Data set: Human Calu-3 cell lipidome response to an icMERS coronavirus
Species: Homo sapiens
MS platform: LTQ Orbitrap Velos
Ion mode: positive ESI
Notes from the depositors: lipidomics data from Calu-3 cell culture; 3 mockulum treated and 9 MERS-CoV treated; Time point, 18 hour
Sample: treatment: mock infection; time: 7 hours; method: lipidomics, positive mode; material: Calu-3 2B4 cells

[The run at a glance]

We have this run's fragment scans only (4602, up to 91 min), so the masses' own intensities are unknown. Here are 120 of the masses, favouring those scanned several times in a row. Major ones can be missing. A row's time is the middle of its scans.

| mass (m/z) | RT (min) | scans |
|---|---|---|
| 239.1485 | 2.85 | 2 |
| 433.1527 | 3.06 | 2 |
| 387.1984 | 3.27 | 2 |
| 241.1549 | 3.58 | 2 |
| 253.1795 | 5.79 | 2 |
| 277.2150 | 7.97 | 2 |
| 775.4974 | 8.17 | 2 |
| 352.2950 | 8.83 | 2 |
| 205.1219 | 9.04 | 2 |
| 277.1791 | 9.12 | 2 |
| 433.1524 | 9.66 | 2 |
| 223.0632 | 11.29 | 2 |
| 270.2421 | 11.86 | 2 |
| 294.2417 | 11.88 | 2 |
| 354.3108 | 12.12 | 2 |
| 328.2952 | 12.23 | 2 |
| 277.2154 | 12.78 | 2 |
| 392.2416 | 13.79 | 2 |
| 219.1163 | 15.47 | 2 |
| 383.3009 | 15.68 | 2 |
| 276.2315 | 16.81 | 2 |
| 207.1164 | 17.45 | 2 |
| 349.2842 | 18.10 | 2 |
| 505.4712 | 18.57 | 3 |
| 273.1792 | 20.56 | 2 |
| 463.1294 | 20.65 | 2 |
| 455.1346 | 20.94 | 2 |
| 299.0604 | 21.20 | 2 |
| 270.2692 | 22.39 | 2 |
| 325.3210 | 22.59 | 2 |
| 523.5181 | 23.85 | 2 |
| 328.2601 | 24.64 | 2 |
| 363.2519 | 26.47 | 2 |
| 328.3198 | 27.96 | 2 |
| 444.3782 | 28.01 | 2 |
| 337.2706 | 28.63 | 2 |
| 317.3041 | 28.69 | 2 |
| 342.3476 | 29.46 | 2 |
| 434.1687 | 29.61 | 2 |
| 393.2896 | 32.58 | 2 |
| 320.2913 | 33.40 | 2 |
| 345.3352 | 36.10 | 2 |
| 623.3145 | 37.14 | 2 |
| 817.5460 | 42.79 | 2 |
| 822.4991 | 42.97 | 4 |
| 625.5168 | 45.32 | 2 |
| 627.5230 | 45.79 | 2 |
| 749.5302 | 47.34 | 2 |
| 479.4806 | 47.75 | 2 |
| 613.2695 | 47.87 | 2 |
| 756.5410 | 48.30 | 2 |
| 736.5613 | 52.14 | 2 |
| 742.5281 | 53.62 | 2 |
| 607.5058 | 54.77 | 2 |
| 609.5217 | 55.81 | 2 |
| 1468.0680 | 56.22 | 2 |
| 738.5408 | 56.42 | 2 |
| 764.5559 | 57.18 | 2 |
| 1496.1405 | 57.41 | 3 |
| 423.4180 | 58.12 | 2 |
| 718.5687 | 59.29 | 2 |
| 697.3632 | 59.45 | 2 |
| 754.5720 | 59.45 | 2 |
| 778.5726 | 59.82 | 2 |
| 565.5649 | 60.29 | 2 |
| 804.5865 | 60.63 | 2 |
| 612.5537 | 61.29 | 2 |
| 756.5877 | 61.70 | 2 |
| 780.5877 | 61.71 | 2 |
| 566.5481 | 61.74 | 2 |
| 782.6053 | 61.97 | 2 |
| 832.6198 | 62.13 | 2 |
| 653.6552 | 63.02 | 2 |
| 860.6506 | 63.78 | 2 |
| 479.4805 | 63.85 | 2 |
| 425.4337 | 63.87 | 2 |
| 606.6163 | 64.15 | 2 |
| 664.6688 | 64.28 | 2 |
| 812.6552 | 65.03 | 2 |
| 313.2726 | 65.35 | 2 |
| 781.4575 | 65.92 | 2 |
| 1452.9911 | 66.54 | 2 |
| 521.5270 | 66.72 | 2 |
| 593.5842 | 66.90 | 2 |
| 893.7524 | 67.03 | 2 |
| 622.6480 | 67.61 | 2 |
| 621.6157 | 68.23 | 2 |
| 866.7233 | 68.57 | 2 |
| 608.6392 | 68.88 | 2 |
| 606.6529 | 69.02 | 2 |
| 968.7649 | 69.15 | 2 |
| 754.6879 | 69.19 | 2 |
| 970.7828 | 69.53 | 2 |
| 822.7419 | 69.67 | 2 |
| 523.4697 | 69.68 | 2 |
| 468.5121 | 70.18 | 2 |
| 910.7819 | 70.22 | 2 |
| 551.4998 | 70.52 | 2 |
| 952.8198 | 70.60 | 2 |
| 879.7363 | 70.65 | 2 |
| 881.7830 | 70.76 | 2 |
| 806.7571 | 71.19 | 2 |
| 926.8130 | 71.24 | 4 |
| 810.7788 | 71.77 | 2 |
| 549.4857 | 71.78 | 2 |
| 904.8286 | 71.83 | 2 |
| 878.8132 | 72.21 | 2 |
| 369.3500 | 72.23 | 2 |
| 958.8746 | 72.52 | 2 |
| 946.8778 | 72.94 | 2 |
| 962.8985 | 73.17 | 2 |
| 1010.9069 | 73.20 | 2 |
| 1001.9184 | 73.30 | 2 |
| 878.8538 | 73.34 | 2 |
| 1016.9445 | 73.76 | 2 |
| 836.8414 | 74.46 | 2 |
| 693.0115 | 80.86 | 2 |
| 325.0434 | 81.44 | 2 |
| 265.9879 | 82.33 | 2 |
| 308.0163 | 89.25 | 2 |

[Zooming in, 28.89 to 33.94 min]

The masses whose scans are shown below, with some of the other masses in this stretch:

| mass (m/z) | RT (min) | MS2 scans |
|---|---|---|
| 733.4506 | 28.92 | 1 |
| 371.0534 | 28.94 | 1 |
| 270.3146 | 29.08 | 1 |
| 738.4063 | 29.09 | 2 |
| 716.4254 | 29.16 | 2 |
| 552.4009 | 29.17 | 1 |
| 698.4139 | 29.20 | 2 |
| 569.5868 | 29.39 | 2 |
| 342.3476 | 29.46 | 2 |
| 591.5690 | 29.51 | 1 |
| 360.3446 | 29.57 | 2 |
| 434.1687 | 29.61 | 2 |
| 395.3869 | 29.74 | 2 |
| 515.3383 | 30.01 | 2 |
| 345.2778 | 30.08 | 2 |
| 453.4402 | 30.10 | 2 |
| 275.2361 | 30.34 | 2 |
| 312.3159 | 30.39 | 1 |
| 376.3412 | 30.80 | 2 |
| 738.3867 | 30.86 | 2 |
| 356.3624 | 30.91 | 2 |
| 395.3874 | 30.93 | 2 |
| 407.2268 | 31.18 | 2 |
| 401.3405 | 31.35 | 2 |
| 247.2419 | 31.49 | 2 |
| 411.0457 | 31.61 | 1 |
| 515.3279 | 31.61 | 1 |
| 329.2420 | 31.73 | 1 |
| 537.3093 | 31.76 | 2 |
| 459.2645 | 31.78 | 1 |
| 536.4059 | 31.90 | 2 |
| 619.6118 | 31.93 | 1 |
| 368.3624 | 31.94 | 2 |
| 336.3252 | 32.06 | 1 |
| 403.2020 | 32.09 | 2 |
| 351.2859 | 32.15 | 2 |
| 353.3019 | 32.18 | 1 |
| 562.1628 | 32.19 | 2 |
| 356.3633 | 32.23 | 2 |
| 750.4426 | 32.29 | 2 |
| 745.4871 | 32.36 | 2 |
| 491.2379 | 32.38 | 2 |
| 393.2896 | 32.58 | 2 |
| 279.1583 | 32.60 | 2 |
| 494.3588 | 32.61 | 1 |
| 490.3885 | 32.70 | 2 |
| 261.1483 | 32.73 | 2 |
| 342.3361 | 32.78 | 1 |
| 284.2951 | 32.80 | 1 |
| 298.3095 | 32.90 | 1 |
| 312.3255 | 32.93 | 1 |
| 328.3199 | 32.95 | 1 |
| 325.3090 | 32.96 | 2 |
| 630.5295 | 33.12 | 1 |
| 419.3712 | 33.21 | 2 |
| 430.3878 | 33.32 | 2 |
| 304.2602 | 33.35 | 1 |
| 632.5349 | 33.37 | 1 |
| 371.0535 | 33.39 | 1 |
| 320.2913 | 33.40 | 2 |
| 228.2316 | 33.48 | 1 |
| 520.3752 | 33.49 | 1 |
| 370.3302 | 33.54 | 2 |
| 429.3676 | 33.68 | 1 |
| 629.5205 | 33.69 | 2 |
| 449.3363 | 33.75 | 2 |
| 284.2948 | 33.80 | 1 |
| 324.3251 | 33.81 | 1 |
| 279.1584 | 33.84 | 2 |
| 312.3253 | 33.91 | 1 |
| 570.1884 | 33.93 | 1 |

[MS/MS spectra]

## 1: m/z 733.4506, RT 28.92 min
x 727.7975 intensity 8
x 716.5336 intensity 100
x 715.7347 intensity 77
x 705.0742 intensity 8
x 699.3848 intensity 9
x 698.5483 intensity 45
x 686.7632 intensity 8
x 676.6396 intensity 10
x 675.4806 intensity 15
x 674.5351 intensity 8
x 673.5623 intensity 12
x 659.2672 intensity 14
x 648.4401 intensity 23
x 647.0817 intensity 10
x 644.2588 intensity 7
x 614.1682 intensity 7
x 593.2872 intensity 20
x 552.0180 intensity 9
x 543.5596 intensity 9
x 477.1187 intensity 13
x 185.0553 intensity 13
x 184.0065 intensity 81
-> Ion formula probably C41H65O11+. This scan alone may not settle the call. Some main peaks are unassigned, so the spectrum may be mixed.

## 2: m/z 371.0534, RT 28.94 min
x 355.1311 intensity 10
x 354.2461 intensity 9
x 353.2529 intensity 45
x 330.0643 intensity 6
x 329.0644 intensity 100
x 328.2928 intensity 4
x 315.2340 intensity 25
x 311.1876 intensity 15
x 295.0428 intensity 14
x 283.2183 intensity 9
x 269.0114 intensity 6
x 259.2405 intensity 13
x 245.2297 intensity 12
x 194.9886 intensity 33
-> Likely metal adduct ion. This scan alone may not settle the call.

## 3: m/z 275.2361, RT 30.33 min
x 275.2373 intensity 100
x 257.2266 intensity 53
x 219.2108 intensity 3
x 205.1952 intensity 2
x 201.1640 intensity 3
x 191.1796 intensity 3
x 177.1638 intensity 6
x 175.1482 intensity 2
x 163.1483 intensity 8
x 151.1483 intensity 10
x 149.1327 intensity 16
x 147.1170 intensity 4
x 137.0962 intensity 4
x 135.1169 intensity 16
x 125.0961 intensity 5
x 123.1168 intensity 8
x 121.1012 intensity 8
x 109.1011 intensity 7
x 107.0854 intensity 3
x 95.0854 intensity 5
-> Likely formula C19H30O ([M+H]+, ion C19H31O+).
Peak formulas, by exact mass:
  m/z 95.0854 C7H11+
  m/z 107.0854 C8H11+
  m/z 109.1011 C8H13+
  m/z 121.1012 C9H13+
  m/z 123.1168 C9H15+
  m/z 125.0961 C8H13O+
  m/z 135.1169 C10H15+
  m/z 137.0962 C9H13O+
  m/z 147.1170 C11H15+
  m/z 149.1327 C11H17+
  m/z 151.1483 C11H19+
  m/z 163.1483 C12H19+
  m/z 175.1482 C13H19+
  m/z 177.1638 C13H21+ (loss of C6H10O)
  m/z 191.1796 C14H23+ (loss of C5H8O)
  m/z 201.1640 C15H21+ (loss of C4H10O)
  m/z 205.1952 C15H25+ (loss of C4H6O)
  m/z 219.2108 C16H27+ (loss of C3H4O)
  m/z 257.2266 C19H29+ (loss of H2O)
  m/z 275.2373 C19H31O+ (precursor)

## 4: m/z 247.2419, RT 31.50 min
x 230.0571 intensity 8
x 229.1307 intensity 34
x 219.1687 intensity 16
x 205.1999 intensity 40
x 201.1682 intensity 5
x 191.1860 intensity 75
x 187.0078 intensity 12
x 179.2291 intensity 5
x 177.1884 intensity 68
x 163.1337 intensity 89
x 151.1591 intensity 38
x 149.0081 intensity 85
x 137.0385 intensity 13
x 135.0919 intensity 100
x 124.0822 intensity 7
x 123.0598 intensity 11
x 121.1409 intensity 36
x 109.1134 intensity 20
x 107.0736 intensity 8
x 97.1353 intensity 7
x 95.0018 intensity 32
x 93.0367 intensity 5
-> Ion formula C18H31+; adduct and structure open. This scan alone may not settle the call. Some main peaks are unassigned, so the spectrum may be mixed.

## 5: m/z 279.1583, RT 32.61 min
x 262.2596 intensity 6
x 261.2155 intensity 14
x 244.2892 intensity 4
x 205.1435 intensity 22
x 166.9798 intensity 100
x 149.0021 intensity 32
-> Ion formula C16H23O4+; adduct and structure open. This scan alone may not settle the call. Some main peaks are unassigned, so the spectrum may be mixed.

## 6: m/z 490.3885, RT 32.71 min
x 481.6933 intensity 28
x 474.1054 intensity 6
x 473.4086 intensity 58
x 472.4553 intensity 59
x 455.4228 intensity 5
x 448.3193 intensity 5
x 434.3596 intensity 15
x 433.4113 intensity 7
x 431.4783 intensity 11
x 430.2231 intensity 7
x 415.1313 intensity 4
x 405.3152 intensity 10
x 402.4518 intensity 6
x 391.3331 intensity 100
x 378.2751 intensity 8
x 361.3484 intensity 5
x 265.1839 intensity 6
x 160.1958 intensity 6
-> Ion formula probably C30H52NO4+.

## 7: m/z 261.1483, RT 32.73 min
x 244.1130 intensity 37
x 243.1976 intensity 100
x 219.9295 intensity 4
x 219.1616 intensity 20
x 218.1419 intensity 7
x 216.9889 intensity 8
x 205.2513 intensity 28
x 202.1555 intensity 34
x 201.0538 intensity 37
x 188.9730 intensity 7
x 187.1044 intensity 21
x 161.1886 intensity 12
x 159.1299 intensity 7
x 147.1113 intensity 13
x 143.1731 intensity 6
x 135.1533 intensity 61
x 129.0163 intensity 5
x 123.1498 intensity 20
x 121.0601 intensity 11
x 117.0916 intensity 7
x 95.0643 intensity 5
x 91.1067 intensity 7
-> Ion formula probably C16H21O3+. This scan alone may not settle the call. Some main peaks are unassigned, so the spectrum may be mixed.

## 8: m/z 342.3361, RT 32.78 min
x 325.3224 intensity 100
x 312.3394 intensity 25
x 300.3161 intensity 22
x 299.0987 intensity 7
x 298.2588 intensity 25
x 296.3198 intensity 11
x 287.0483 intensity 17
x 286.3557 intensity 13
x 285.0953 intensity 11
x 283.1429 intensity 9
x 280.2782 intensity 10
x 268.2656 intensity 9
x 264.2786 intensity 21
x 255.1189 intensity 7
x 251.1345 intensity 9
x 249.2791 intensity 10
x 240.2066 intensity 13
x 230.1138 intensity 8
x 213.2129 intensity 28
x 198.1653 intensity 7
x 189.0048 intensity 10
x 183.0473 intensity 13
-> Ion formula probably C21H44NO2+. Some main peaks are unassigned, so the spectrum may be mixed.

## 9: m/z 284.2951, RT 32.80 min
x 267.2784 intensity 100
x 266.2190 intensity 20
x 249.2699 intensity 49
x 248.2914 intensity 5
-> Ion formula probably C18H38NO+. This scan alone may not settle the call. Some main peaks are unassigned, so the spectrum may be mixed.

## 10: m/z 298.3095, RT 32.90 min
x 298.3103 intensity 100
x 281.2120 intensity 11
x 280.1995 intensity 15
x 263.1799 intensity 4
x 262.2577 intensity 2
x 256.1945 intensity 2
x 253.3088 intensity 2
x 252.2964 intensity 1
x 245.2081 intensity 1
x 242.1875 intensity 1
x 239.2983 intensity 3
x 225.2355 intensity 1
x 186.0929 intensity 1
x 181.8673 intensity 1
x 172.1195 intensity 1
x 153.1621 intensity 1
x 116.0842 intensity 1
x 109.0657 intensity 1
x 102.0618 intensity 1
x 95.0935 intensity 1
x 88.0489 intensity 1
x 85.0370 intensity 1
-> Ion formula probably C19H40NO+.

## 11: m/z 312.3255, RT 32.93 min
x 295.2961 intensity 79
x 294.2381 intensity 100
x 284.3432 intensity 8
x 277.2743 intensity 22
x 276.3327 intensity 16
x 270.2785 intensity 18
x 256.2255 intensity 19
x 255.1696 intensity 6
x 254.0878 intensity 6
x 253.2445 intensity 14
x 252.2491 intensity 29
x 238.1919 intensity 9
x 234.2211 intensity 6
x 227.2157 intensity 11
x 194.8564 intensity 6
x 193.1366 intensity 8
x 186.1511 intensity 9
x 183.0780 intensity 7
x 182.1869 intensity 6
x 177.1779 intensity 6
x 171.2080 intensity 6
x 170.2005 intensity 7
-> Ion formula probably C20H42NO+. This scan alone may not settle the call.

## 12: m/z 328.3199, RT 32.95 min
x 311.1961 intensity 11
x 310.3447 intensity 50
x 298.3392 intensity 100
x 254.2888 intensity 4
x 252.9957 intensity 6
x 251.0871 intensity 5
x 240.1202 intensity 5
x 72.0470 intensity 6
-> Ion formula probably C20H42NO2+. This scan alone may not settle the call. Some main peaks are unassigned, so the spectrum may be mixed.

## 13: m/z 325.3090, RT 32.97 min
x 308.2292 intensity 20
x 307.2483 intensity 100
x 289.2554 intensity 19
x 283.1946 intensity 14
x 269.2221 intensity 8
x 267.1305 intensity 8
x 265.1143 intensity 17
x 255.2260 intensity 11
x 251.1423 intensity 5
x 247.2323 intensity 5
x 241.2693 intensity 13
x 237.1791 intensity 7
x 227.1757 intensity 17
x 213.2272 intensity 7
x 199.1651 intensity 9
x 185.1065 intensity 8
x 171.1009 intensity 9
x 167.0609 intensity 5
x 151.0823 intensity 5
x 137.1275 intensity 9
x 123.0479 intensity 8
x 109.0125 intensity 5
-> Ion formula probably C21H41O2+. This scan alone may not settle the call. Some main peaks are unassigned, so the spectrum may be mixed.

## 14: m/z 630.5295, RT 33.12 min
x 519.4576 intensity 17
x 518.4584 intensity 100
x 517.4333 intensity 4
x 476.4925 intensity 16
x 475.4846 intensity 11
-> Likely inorganic or metal-containing ion. This scan alone may not settle the call.

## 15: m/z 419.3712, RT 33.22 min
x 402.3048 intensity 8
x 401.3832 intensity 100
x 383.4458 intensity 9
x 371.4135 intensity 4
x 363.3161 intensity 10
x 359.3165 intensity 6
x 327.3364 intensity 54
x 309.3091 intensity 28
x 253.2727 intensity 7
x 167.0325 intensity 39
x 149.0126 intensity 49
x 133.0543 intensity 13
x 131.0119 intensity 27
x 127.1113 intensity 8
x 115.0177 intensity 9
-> Ion formula C24H51O5+; adduct and structure open. This scan alone may not settle the call. Some main peaks are unassigned, so the spectrum may be mixed.

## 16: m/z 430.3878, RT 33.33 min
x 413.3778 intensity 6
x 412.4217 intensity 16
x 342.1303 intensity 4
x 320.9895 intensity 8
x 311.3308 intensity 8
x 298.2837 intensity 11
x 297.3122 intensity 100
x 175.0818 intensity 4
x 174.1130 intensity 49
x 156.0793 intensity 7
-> Ion formula C25H52NO4+; adduct and structure open. This scan alone may not settle the call.

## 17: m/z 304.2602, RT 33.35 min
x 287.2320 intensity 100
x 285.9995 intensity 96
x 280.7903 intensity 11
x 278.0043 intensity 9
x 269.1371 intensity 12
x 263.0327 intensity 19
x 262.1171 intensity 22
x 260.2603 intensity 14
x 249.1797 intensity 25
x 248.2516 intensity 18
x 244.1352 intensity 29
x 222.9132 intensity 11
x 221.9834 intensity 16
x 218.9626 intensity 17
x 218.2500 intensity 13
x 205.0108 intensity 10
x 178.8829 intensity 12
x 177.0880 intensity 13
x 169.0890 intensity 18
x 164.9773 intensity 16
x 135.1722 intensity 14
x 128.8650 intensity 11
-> Ion formula probably C18H35NNaO+. Another ion of the same compound would help confirm this. Some main peaks are unassigned, so the spectrum may be mixed.

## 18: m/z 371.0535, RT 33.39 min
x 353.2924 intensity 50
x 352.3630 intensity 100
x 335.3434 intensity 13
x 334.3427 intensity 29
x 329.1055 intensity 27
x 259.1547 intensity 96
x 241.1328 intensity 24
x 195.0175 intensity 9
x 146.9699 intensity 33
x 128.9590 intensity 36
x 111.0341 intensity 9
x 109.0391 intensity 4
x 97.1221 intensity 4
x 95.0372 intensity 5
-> Likely metal adduct ion. This scan alone may not settle the call.

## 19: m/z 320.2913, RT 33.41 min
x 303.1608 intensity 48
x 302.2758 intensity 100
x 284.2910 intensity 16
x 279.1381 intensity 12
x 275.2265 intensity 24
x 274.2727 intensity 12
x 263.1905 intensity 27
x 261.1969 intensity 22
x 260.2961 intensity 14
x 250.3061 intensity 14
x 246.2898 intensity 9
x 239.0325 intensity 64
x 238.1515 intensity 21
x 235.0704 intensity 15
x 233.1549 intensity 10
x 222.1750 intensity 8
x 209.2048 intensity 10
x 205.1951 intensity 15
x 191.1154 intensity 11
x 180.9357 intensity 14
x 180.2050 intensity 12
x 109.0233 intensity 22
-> Ion formula probably C19H39NNaO+. Another ion of the same compound would help confirm this. Some main peaks are unassigned, so the spectrum may be mixed.

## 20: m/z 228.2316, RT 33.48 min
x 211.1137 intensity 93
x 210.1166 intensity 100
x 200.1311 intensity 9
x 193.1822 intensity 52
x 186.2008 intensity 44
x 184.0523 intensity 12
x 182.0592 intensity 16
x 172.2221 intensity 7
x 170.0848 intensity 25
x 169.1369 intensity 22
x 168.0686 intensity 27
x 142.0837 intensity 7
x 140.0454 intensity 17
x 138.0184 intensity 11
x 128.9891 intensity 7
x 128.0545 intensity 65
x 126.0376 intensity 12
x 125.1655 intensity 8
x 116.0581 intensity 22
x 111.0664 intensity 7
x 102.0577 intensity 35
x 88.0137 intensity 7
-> Ion formula probably C14H30NO+. This scan alone may not settle the call. Some main peaks are unassigned, so the spectrum may be mixed.

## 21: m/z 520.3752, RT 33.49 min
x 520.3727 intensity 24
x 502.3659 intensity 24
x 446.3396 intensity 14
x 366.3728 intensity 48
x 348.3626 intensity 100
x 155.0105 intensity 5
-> Probably LPC O-19:2, C27H54NO6P, as [M+H]+.
Peak formulas, by exact mass:
  m/z 155.0105 C3H8O5P+
  m/z 348.3626 C24H46N+
  m/z 366.3728 C24H48NO+
  m/z 446.3396 C24H49NO4P+ (loss of C3H6O2)
  m/z 502.3659 C27H53NO5P+ (loss of H2O)
  m/z 520.3727 C27H55NO6P+ (precursor)

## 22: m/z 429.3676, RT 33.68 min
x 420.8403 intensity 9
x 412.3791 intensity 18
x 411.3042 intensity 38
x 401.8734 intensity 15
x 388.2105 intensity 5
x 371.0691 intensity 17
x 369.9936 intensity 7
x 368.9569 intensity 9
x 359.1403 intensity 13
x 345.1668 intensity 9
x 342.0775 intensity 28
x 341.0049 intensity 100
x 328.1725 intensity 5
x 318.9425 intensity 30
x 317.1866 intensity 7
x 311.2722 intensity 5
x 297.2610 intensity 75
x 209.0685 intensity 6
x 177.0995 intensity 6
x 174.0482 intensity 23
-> Likely siloxane background ion. This scan alone may not settle the call.

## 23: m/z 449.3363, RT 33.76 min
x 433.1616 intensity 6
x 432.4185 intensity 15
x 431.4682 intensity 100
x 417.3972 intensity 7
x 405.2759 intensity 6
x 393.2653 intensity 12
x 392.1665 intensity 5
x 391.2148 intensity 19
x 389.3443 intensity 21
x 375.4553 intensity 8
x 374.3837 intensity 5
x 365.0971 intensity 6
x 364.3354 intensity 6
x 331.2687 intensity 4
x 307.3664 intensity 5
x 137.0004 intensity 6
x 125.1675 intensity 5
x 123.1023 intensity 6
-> Ion formula probably C26H45N2O4+. This scan alone may not settle the call. Some main peaks are unassigned, so the spectrum may be mixed.

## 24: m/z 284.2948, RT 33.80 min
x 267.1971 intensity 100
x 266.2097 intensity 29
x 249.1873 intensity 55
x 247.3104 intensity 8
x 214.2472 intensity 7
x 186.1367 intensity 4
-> Ion formula probably C18H38NO+. This scan alone may not settle the call. Some main peaks are unassigned, so the spectrum may be mixed.

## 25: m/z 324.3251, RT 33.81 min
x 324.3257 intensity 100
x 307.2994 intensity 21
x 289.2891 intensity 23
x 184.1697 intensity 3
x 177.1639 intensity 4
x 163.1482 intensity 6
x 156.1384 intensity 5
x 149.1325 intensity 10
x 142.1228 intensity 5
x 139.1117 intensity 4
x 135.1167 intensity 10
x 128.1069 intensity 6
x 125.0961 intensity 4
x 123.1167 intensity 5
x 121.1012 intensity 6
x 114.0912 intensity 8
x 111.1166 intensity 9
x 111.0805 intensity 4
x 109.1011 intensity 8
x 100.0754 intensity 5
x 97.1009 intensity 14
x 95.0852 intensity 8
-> Likely formula C21H41NO ([M+H]+, ion C21H42NO+). Likely class: Fatty Acyls.
Peak formulas, by exact mass:
  m/z 95.0852 C7H11+
  m/z 97.1009 C7H13+
  m/z 100.0754 C5H10NO+
  m/z 109.1011 C8H13+
  m/z 111.0805 C7H11O+
  m/z 111.1166 C8H15+
  m/z 114.0912 C6H12NO+
  m/z 121.1012 C9H13+
  m/z 123.1167 C9H15+
  m/z 125.0961 C8H13O+
  m/z 128.1069 C7H14NO+
  m/z 135.1167 C10H15+
  m/z 139.1117 C9H15O+
  m/z 142.1228 C8H16NO+
  m/z 149.1325 C11H17+
  m/z 156.1384 C9H18NO+
  m/z 163.1482 C12H19+
  m/z 177.1639 C13H21+
  m/z 184.1697 C11H22NO+
  m/z 289.2891 C21H37+ (loss of H2O + NH3)
  m/z 307.2994 C21H39O+ (loss of NH3)
  m/z 324.3257 C21H42NO+ (precursor)

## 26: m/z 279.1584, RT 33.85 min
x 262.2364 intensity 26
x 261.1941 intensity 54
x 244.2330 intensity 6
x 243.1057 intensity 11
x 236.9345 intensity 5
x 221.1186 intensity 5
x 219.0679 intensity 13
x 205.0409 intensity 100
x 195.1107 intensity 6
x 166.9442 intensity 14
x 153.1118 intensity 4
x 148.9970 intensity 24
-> Ion formula C16H23O4+; adduct and structure open. This scan alone may not settle the call. Some main peaks are unassigned, so the spectrum may be mixed.

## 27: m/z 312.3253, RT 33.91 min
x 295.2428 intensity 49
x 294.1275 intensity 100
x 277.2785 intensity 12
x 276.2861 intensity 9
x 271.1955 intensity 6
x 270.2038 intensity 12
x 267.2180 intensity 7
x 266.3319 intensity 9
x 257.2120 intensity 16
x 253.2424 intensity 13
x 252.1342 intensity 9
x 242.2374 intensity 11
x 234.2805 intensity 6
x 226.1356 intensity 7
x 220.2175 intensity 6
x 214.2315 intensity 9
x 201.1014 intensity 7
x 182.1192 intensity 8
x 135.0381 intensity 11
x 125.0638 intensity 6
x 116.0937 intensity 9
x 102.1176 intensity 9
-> Ion formula C20H42NO+; adduct and structure open. This scan alone may not settle the call.

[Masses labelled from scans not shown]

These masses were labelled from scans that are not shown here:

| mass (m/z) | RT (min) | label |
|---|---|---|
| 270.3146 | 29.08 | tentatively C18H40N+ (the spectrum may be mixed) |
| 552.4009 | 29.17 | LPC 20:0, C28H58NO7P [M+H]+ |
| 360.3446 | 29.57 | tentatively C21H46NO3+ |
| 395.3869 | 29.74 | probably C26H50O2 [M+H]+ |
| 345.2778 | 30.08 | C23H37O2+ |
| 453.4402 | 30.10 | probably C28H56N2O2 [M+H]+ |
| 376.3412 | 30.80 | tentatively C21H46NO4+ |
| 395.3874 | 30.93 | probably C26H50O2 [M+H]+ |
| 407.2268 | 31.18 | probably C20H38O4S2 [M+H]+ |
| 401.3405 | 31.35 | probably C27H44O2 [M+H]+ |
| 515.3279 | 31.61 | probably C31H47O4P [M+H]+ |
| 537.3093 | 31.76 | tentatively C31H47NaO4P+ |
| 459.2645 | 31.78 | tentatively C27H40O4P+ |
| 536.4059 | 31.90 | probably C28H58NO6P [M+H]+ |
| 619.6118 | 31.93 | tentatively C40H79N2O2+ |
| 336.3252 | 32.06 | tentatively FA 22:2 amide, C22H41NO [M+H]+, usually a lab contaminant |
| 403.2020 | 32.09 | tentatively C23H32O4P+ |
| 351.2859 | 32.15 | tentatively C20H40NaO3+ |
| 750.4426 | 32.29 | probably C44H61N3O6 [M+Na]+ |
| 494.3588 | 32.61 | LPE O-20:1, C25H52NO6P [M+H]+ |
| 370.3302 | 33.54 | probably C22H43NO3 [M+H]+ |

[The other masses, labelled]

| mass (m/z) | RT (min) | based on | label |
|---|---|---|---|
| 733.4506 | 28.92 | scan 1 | tentatively C41H65O11+ (the spectrum may be mixed) |
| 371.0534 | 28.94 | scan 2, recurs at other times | probably a metal adduct ion (perhaps background, or a peak's tail) |
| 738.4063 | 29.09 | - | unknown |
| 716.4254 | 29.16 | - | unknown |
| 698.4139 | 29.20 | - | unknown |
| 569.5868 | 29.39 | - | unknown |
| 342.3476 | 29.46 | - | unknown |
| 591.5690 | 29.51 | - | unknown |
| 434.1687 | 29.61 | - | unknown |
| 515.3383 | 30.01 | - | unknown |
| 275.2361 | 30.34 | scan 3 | probably C19H30O [M+H]+ |
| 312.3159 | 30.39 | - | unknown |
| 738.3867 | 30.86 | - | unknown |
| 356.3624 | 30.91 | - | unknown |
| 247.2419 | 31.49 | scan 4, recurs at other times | probably C18H31+ (the spectrum may be mixed) (perhaps background, or a peak's tail) |
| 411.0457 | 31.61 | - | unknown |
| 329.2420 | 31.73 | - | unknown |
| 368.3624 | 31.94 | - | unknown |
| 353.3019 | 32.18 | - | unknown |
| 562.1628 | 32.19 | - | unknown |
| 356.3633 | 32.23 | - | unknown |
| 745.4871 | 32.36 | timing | probably [M+NH4]+ of the molecule that gives 750.4426 (C44H61N3O6) |
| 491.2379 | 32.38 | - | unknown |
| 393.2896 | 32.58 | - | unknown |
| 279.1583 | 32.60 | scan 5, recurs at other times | probably C16H23O4+ (the spectrum may be mixed) (perhaps background, or a peak's tail) |
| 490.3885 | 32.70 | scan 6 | tentatively C30H52NO4+ |
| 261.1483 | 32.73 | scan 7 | tentatively C16H21O3+ (the spectrum may be mixed) |
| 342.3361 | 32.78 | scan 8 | tentatively C21H44NO2+ (the spectrum may be mixed) |
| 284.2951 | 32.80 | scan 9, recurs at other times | tentatively C18H38NO+ (the spectrum may be mixed) (perhaps background, or a peak's tail) |
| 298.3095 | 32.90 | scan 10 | tentatively C19H40NO+ |
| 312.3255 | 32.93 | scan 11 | tentatively C20H42NO+ |
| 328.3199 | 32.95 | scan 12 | tentatively C20H42NO2+ (the spectrum may be mixed) |
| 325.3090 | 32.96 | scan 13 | tentatively C21H41O2+ (the spectrum may be mixed) |
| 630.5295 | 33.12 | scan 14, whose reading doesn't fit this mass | unknown |
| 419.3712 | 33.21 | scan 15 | probably C24H51O5+ (the spectrum may be mixed) |
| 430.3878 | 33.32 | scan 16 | probably C25H52NO4+ |
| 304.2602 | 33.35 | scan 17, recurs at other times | tentatively C18H35NNaO+ (the spectrum may be mixed) (perhaps background, or a peak's tail) |
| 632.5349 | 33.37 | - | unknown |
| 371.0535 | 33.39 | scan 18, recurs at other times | probably a metal adduct ion (perhaps background, or a peak's tail) |
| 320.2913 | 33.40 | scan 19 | tentatively C19H39NNaO+ (the spectrum may be mixed) |
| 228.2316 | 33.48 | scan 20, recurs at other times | tentatively C14H30NO+ (the spectrum may be mixed) (perhaps background, or a peak's tail) |
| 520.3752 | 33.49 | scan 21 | likely LPC O-19:2, C27H54NO6P [M+H]+ |
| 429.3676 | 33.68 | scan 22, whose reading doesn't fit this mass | unknown |
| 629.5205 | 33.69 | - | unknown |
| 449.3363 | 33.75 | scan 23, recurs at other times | tentatively C26H45N2O4+ (the spectrum may be mixed) (perhaps background, or a peak's tail) |
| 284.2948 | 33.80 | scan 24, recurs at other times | tentatively C18H38NO+ (the spectrum may be mixed) (perhaps background, or a peak's tail) |
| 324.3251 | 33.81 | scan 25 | probably C21H41NO [M+H]+ |
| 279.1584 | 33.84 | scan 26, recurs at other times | probably C16H23O4+ (the spectrum may be mixed) (perhaps background, or a peak's tail) |
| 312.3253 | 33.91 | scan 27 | probably C20H42NO+ |
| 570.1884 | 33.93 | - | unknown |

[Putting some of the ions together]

- At 32.29 min, 2 masses probably come from one molecule, C44H61N3O6: 750.4426 [M+Na]+ and 745.4871 [M+NH4]+.